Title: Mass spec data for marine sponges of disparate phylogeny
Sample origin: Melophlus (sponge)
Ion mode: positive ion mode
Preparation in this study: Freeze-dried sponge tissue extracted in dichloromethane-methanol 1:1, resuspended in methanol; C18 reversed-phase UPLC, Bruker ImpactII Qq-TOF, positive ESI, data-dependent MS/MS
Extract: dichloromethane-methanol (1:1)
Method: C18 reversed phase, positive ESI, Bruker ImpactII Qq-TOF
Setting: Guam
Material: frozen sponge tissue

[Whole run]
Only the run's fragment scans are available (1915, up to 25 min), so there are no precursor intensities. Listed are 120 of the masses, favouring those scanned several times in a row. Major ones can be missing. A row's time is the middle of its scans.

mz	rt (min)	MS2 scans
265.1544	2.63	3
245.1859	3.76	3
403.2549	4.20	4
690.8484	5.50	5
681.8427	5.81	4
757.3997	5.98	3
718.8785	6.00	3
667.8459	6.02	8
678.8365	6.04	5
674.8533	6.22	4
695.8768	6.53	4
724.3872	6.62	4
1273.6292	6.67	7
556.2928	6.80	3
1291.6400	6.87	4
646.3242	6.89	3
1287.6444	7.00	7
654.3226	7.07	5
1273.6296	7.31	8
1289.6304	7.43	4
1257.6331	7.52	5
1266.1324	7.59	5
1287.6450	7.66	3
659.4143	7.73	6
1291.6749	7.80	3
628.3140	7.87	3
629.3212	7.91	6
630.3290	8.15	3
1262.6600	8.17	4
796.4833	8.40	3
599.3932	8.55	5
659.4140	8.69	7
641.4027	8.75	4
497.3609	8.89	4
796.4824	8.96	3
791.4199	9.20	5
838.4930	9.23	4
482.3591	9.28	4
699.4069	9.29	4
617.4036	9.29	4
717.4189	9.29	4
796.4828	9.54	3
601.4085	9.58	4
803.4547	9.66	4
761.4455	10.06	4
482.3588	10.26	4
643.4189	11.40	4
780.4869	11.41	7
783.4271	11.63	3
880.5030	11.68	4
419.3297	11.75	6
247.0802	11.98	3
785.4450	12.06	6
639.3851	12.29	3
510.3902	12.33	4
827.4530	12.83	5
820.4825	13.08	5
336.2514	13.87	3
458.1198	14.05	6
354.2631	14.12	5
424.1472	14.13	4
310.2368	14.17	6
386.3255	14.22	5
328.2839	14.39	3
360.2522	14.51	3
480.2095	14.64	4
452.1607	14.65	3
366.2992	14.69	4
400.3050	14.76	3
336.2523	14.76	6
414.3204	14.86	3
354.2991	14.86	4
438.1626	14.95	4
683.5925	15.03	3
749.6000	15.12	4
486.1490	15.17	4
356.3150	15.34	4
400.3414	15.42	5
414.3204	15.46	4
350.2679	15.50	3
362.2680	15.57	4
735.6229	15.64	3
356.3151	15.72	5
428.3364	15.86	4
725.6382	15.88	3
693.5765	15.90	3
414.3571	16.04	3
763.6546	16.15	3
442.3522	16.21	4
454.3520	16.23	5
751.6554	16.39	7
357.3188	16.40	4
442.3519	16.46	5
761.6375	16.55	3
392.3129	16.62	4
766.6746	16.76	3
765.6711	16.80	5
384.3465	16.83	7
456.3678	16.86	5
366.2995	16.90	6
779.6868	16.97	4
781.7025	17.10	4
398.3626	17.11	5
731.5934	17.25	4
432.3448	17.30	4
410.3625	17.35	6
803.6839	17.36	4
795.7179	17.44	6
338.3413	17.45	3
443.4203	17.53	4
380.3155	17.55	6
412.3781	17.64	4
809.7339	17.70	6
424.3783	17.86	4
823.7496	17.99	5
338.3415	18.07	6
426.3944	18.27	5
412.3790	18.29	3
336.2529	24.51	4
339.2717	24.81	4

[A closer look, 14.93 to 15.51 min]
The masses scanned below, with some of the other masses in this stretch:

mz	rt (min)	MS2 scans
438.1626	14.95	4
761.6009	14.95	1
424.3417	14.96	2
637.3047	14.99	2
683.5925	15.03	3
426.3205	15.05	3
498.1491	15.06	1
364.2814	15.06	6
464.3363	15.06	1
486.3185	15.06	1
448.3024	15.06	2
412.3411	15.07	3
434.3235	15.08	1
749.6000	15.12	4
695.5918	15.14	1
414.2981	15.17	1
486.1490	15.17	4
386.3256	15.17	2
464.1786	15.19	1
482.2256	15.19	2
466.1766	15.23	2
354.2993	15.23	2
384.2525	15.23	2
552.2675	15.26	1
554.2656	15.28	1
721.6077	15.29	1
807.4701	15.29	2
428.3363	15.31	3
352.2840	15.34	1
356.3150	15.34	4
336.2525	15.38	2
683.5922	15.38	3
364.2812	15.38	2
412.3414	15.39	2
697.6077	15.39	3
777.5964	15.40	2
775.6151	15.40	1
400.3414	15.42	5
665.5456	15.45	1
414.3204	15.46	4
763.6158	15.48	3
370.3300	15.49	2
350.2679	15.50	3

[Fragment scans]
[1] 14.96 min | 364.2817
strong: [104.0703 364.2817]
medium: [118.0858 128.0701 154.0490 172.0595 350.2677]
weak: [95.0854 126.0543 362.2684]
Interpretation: Likely formula C20H39NO3 ([M+Na]+, ion C20H39NNaO3+). This ion alone may not settle the call. Confidence 0.92.
Peak formulas, by exact mass:
364.2817 C20H39NNaO3+ precursor
128.0701 C6H10NO2+
126.0543 C6H8NO2+
118.0858 C5H12NO2+
104.0703 C4H10NO2+
95.0854 C7H11+

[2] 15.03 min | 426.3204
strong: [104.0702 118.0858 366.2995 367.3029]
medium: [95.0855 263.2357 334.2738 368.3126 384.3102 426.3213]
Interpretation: Ion formula probably C24H44NO5+. Confidence 0.63.
Peak formulas, by exact mass:
426.3213 C24H44NO5+ precursor
384.3102 C22H42NO4+ loss of C2H2O
366.2995 C22H40NO3+ loss of C2H4O2
334.2738 C21H36NO2+ loss of C3H8O3
263.2357 C18H31O+
118.0858 C5H12NO2+
104.0702 C4H10NO2+
95.0855 C7H11+

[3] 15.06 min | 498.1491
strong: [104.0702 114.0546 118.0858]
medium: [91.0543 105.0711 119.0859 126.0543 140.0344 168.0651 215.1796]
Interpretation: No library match. Ranked ion formulas (unconfirmed): C24H24N3O9+, score 0.16. Low-mass fragments fit 168.0651 C8H10NO3+, 140.0344 C6H6NO3+, 119.0859 C9H11+, 118.0858 C5H12NO2+, 114.0546 C5H8NO2+, 104.0702 C4H10NO2+, 91.0543 C7H7+.

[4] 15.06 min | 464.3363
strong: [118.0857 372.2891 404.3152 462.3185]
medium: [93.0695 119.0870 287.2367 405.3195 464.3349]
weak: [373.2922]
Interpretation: Ion formula probably C27H46NO5+. Confidence 0.79.
Peak formulas, by exact mass:
464.3349 C27H46NO5+ precursor
404.3152 C25H42NO3+ loss of C2H4O2
372.2891 C24H38NO2+ loss of C3H8O3
287.2367 C20H31O+
118.0857 C5H12NO2+
93.0695 C7H9+

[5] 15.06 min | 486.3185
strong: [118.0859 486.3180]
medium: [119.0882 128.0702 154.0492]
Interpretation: Ion formula probably C27H45NNaO5+. This ion alone may not settle the call. Confidence 0.78.
Peak formulas, by exact mass:
486.3180 C27H45NNaO5+ precursor
154.0492 C7H8NO3+
128.0702 C6H10NO2+
118.0859 C5H12NO2+

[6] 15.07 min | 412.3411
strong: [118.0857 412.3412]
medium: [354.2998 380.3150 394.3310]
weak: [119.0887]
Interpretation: Ion formula C24H46NO4+; adduct and structure open. Confidence 0.99.
Peak formulas, by exact mass:
412.3412 C24H46NO4+ precursor
394.3310 C24H44NO3+ loss of H2O
380.3150 C23H42NO3+ loss of CH4O
354.2998 C21H40NO3+ loss of C3H6O
118.0857 C5H12NO2+

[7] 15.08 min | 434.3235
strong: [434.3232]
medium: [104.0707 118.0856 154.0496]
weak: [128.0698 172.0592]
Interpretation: Likely formula C24H45NO4 ([M+Na]+, ion C24H45NNaO4+). This ion alone may not settle the call. Confidence 0.85.
Peak formulas, by exact mass:
434.3232 C24H45NNaO4+ precursor
172.0592 C7H10NO4+
154.0496 C7H8NO3+
128.0698 C6H10NO2+
118.0856 C5H12NO2+
104.0707 C4H10NO2+

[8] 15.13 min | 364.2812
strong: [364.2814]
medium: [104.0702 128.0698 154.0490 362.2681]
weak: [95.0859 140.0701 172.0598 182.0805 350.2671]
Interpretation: Ion formula C20H39NNaO3+; adduct and structure open. This ion alone may not settle the call.

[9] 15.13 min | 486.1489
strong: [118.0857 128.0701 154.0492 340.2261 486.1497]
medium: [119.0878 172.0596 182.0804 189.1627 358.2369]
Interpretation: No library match. Ranked ion formulas (unconfirmed): C23H24N3O9+, score 0.50. If right, neutral C23H23N3O9, [M+H]+. Assuming C23H24N3O9+: fragment formulas: 182.0804 C9H12NO3+, 172.0596 C7H10NO4+, 154.0492 C7H8NO3+, 128.0701 C6H10NO2+, 118.0857 C5H12NO2+.

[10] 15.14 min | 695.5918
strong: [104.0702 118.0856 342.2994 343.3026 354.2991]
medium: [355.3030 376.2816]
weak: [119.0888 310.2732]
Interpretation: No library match. No formula scored well. Low-mass fragments fit 118.0856 C5H12NO2+, 104.0702 C4H10NO2+.

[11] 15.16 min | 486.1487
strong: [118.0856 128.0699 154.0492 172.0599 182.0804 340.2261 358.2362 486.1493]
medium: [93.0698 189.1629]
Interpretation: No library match. No formula scored well. Low-mass fragments fit 118.0856 C5H12NO2+, 93.0698 C7H9+.

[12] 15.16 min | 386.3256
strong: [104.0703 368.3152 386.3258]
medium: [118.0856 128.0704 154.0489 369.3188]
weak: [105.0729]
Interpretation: Ion formula probably C22H44NO4+. Confidence 0.51.
Peak formulas, by exact mass:
386.3258 C22H44NO4+ precursor
368.3152 C22H42NO3+ loss of H2O
128.0704 C6H10NO2+
118.0856 C5H12NO2+
104.0703 C4H10NO2+

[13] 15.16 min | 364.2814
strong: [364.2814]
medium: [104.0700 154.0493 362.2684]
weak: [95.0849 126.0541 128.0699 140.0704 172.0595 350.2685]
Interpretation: Ion formula probably C20H39NNaO3+. This ion alone may not settle the call.

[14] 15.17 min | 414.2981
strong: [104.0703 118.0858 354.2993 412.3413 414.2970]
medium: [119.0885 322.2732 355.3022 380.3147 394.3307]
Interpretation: Ion formula probably C26H40NO3+. Confidence 0.51.
Peak formulas, by exact mass:
414.2970 C26H40NO3+ precursor
322.2732 C20H36NO2+ loss of C6H4O
118.0858 C5H12NO2+
104.0703 C4H10NO2+

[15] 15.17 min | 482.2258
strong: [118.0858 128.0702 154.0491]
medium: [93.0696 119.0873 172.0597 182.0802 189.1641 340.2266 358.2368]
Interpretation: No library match. No formula scored well. Low-mass fragments fit 118.0858 C5H12NO2+, 93.0696 C7H9+.

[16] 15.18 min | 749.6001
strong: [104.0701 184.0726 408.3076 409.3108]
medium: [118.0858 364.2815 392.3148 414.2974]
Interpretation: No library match. No formula scored well. Low-mass fragments fit 118.0858 C5H12NO2+, 104.0701 C4H10NO2+.

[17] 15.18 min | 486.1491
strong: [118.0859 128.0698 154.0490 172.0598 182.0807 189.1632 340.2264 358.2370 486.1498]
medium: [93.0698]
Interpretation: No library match. No formula scored well. Low-mass fragments fit 118.0859 C5H12NO2+, 93.0698 C7H9+.

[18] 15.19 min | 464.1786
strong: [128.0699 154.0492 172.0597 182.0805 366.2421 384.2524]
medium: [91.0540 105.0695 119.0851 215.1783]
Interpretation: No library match. Ranked ion formulas (unconfirmed): C16H34NO12S+, score 0.20. Low-mass fragments fit 119.0851 C9H11+, 105.0695 C8H9+, 91.0540 C7H7+. Commonly read as 91.0540 (benzyl or tropylium), though other structures fit.

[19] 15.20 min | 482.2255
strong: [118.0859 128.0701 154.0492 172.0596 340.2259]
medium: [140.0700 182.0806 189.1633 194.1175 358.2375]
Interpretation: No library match. No formula scored well. Low-mass fragments fit 118.0859 C5H12NO2+.

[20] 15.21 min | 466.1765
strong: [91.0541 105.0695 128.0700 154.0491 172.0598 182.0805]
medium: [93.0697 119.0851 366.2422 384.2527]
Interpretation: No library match. Ranked ion formulas (unconfirmed): C22H26F2N3O6+, score 0.14. Low-mass fragments fit 119.0851 C9H11+, 105.0695 C8H9+, 93.0697 C7H9+, 91.0541 C7H7+. Commonly read as 91.0541 (benzyl or tropylium), though other structures fit.

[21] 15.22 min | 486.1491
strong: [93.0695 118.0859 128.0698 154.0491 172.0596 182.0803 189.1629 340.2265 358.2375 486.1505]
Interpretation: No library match. No formula scored well. Low-mass fragments fit 118.0859 C5H12NO2+, 93.0695 C7H9+.

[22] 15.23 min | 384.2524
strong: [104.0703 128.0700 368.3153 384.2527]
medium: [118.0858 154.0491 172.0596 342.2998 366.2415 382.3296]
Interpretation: Ion formula probably C24H34NO3+. The call may need more than this one scan. Confidence 0.65.
Peak formulas, by exact mass:
384.2527 C24H34NO3+ precursor
366.2415 C24H32NO2+ loss of H2O
154.0491 C7H8NO3+
128.0700 C6H10NO2+
118.0858 C5H12NO2+
104.0703 C4H10NO2+

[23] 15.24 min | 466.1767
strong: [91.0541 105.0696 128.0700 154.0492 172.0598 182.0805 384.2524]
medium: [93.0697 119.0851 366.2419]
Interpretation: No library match. Ranked ion formulas (unconfirmed): C22H26F2N3O6+, score 0.14. Low-mass fragments fit 119.0851 C9H11+, 105.0696 C8H9+, 93.0697 C7H9+, 91.0541 C7H7+. Commonly read as 91.0541 (benzyl or tropylium), though other structures fit.

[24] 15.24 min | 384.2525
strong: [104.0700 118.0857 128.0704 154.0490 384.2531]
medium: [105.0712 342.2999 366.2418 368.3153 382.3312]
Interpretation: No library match. Ranked ion formulas (unconfirmed): C24H34NO3+, score 0.84. If right, neutral C24H33NO3, [M+H]+. Assuming C24H34NO3+: fragments: 366.2418 C24H32NO2+, 154.0490 C7H8NO3+, 128.0704 C6H10NO2+, 118.0857 C5H12NO2+, 104.0700 C4H10NO2+.

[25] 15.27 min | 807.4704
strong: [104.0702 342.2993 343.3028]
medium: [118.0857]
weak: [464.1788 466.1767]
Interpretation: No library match. No formula scored well. Low-mass fragments fit 118.0857 C5H12NO2+, 104.0702 C4H10NO2+.

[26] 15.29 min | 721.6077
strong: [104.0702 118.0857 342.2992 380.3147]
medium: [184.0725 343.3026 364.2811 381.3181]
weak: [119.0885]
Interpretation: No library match. No formula scored well. Low-mass fragments fit 118.0857 C5H12NO2+, 104.0702 C4H10NO2+.

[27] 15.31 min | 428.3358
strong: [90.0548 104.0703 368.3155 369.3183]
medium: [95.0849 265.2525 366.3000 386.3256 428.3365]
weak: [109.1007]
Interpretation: Ion formula C24H46NO5+; adduct and structure open. Confidence 0.93.
Peak formulas, by exact mass:
428.3365 C24H46NO5+ precursor
386.3256 C22H44NO4+ loss of C2H2O
368.3155 C22H42NO3+ loss of C2H4O2
366.3000 C22H40NO3+ loss of C2H6O2
265.2525 C18H33O+
109.1007 C8H13+
104.0703 C4H10NO2+
95.0849 C7H11+
90.0548 C3H8NO2+

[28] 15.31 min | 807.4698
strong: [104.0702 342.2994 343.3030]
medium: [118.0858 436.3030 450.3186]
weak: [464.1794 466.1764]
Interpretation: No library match. No formula scored well. Low-mass fragments fit 118.0858 C5H12NO2+, 104.0702 C4H10NO2+.

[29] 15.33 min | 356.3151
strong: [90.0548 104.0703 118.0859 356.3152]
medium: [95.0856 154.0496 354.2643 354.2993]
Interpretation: Likely formula C21H41NO3 ([M+H]+, ion C21H42NO3+). Confidence 0.99. Likely class: Carboxylic acids and derivatives.
Peak formulas, by exact mass:
356.3152 C21H42NO3+ precursor
118.0859 C5H12NO2+
104.0703 C4H10NO2+
95.0856 C7H11+
90.0548 C3H8NO2+
Candidates for C21H41NO3 [M+H]+, with the chance of each:
N-Stearoyl alanine, CCCCCCCCCCCCCCCCCC(=O)NC(C)C(=O)O (0.06)
2-[methyl(octadecanoyl)amino]acetic acid, CCCCCCCCCCCCCCCCCC(=O)N(C)CC(=O)O (0.04)
not listed (0.90)

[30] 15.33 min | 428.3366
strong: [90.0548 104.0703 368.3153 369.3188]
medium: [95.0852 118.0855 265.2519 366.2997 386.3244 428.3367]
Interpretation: Ion formula probably C24H46NO5+. Confidence 0.72.
Peak formulas, by exact mass:
428.3367 C24H46NO5+ precursor
386.3244 C22H44NO4+ loss of C2H2O
368.3153 C22H42NO3+ loss of C2H4O2
366.2997 C22H40NO3+ loss of C2H6O2
265.2519 C18H33O+
118.0855 C5H12NO2+
104.0703 C4H10NO2+
95.0852 C7H11+
90.0548 C3H8NO2+

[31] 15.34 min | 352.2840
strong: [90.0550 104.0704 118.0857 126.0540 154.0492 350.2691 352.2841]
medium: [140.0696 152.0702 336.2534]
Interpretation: Likely formula C21H37NO3 ([M+H]+, ion C21H38NO3+). Confidence 0.79.
Peak formulas, by exact mass:
352.2841 C21H38NO3+ precursor
336.2534 C20H34NO3+ loss of CH4
154.0492 C7H8NO3+
152.0702 C8H10NO2+
140.0696 C7H10NO2+
126.0540 C6H8NO2+
118.0857 C5H12NO2+
104.0704 C4H10NO2+
90.0550 C3H8NO2+

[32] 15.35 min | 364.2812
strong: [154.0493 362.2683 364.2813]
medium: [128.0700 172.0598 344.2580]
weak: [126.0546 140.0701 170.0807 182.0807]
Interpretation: Ion formula probably C20H39NNaO3+. This ion alone may not settle the call.

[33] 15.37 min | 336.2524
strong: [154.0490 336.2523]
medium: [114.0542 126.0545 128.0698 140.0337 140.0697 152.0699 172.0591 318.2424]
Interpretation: Likely formula C20H33NO3 ([M+H]+, ion C20H34NO3+). Confidence 0.83.
Peak formulas, by exact mass:
336.2523 C20H34NO3+ precursor
318.2424 C20H32NO2+ loss of H2O
154.0490 C7H8NO3+
152.0699 C8H10NO2+
140.0697 C7H10NO2+
140.0337 C6H6NO3+
128.0698 C6H10NO2+
126.0545 C6H8NO2+
114.0542 C5H8NO2+

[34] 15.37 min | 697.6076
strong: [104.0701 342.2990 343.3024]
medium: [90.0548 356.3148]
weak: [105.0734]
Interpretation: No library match. Ranked ion formulas (unconfirmed): C41H81N2O6+, score 0.65. Assuming C41H81N2O6+: assigned ions: 356.3148 C21H42NO3+, 342.2990 C20H40NO3+, 104.0701 C4H10NO2+, 90.0548 C3H8NO2+.

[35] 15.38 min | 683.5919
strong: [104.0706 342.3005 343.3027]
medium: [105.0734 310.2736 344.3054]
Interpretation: Ion formula C40H79N2O6+; adduct and structure open. Confidence 0.99.
Peak formulas, by exact mass:
342.3005 C20H40NO3+
310.2736 C19H36NO2+
104.0706 C4H10NO2+

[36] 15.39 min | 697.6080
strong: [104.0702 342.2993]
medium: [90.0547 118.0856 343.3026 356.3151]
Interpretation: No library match. Ranked ion formulas (unconfirmed): C41H81N2O6+, score 0.61. Assuming C41H81N2O6+: fragment formulas: 356.3151 C21H42NO3+, 342.2993 C20H40NO3+, 118.0856 C5H12NO2+, 104.0702 C4H10NO2+, 90.0547 C3H8NO2+.

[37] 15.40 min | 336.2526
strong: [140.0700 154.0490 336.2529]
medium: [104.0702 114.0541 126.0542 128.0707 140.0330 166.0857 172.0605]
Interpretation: Likely formula C20H33NO3 ([M+H]+, ion C20H34NO3+). Confidence 0.82.
Peak formulas, by exact mass:
336.2529 C20H34NO3+ precursor
166.0857 C9H12NO2+
154.0490 C7H8NO3+
140.0700 C7H10NO2+
140.0330 C6H6NO3+
128.0707 C6H10NO2+
126.0542 C6H8NO2+
114.0541 C5H8NO2+
104.0702 C4H10NO2+

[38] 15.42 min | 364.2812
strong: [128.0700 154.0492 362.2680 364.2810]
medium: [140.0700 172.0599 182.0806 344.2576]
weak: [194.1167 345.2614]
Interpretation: Ion formula probably C20H39NNaO3+. This ion alone may not settle the call.

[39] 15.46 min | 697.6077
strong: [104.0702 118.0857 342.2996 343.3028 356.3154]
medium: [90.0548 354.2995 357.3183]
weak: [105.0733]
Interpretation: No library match. Ranked ion formulas (unconfirmed): C41H81N2O6+, score 0.44. Low-mass fragments fit 118.0857 C5H12NO2+, 104.0702 C4H10NO2+, 90.0548 C3H8NO2+.

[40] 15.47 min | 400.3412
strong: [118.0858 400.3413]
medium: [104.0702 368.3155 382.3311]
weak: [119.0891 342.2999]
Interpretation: Ion formula C23H46NO4+; adduct and structure open. Confidence 1.00.
Peak formulas, by exact mass:
400.3413 C23H46NO4+ precursor
382.3311 C23H44NO3+ loss of H2O
368.3155 C22H42NO3+ loss of CH4O
342.2999 C20H40NO3+ loss of C3H6O
118.0858 C5H12NO2+
104.0702 C4H10NO2+

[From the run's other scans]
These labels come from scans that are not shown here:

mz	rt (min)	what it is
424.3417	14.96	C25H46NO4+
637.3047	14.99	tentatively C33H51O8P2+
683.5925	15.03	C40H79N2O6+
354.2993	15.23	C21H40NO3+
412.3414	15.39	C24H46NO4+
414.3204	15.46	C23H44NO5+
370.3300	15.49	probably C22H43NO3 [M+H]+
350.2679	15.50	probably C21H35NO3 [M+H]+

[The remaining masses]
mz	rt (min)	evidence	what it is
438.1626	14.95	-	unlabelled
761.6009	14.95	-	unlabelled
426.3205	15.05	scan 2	tentatively C24H44NO5+
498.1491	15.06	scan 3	unlabelled
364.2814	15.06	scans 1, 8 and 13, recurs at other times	probably C20H39NO3 [M+Na]+ (perhaps background, or a peak's tail)
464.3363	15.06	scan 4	tentatively C27H46NO5+
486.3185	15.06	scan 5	tentatively C27H45NNaO5+
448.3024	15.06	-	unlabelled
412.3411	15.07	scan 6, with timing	probably [M+H]+ of the molecule that gives 434.3235 (C24H45NO4)
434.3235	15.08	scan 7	probably C24H45NO4 [M+Na]+
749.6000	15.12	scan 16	unlabelled
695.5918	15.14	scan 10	unlabelled
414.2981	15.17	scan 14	tentatively C26H40NO3+
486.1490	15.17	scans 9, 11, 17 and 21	unlabelled
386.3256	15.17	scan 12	tentatively C22H44NO4+
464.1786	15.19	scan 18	unlabelled
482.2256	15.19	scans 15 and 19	unlabelled
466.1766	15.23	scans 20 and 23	unlabelled
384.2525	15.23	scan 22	tentatively C24H34NO3+
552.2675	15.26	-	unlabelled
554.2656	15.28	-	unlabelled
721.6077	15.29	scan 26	unlabelled
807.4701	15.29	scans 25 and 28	unlabelled
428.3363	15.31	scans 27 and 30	C24H46NO5+
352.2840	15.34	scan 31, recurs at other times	probably C21H37NO3 [M+H]+ (perhaps background, or a peak's tail)
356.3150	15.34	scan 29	probably C21H41NO3 [M+H]+
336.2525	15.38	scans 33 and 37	probably C20H33NO3 [M+H]+
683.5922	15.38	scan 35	C40H79N2O6+
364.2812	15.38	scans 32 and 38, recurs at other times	tentatively C20H39NNaO3+ (perhaps background, or a peak's tail)
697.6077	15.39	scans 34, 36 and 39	unlabelled
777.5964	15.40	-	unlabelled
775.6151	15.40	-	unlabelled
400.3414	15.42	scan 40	C23H46NO4+
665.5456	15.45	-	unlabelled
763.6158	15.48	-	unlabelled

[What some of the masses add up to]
- At 15.08 min, 2 masses probably come from one molecule, C24H45NO4: 434.3235 [M+Na]+ and 412.3411 [M+H]+.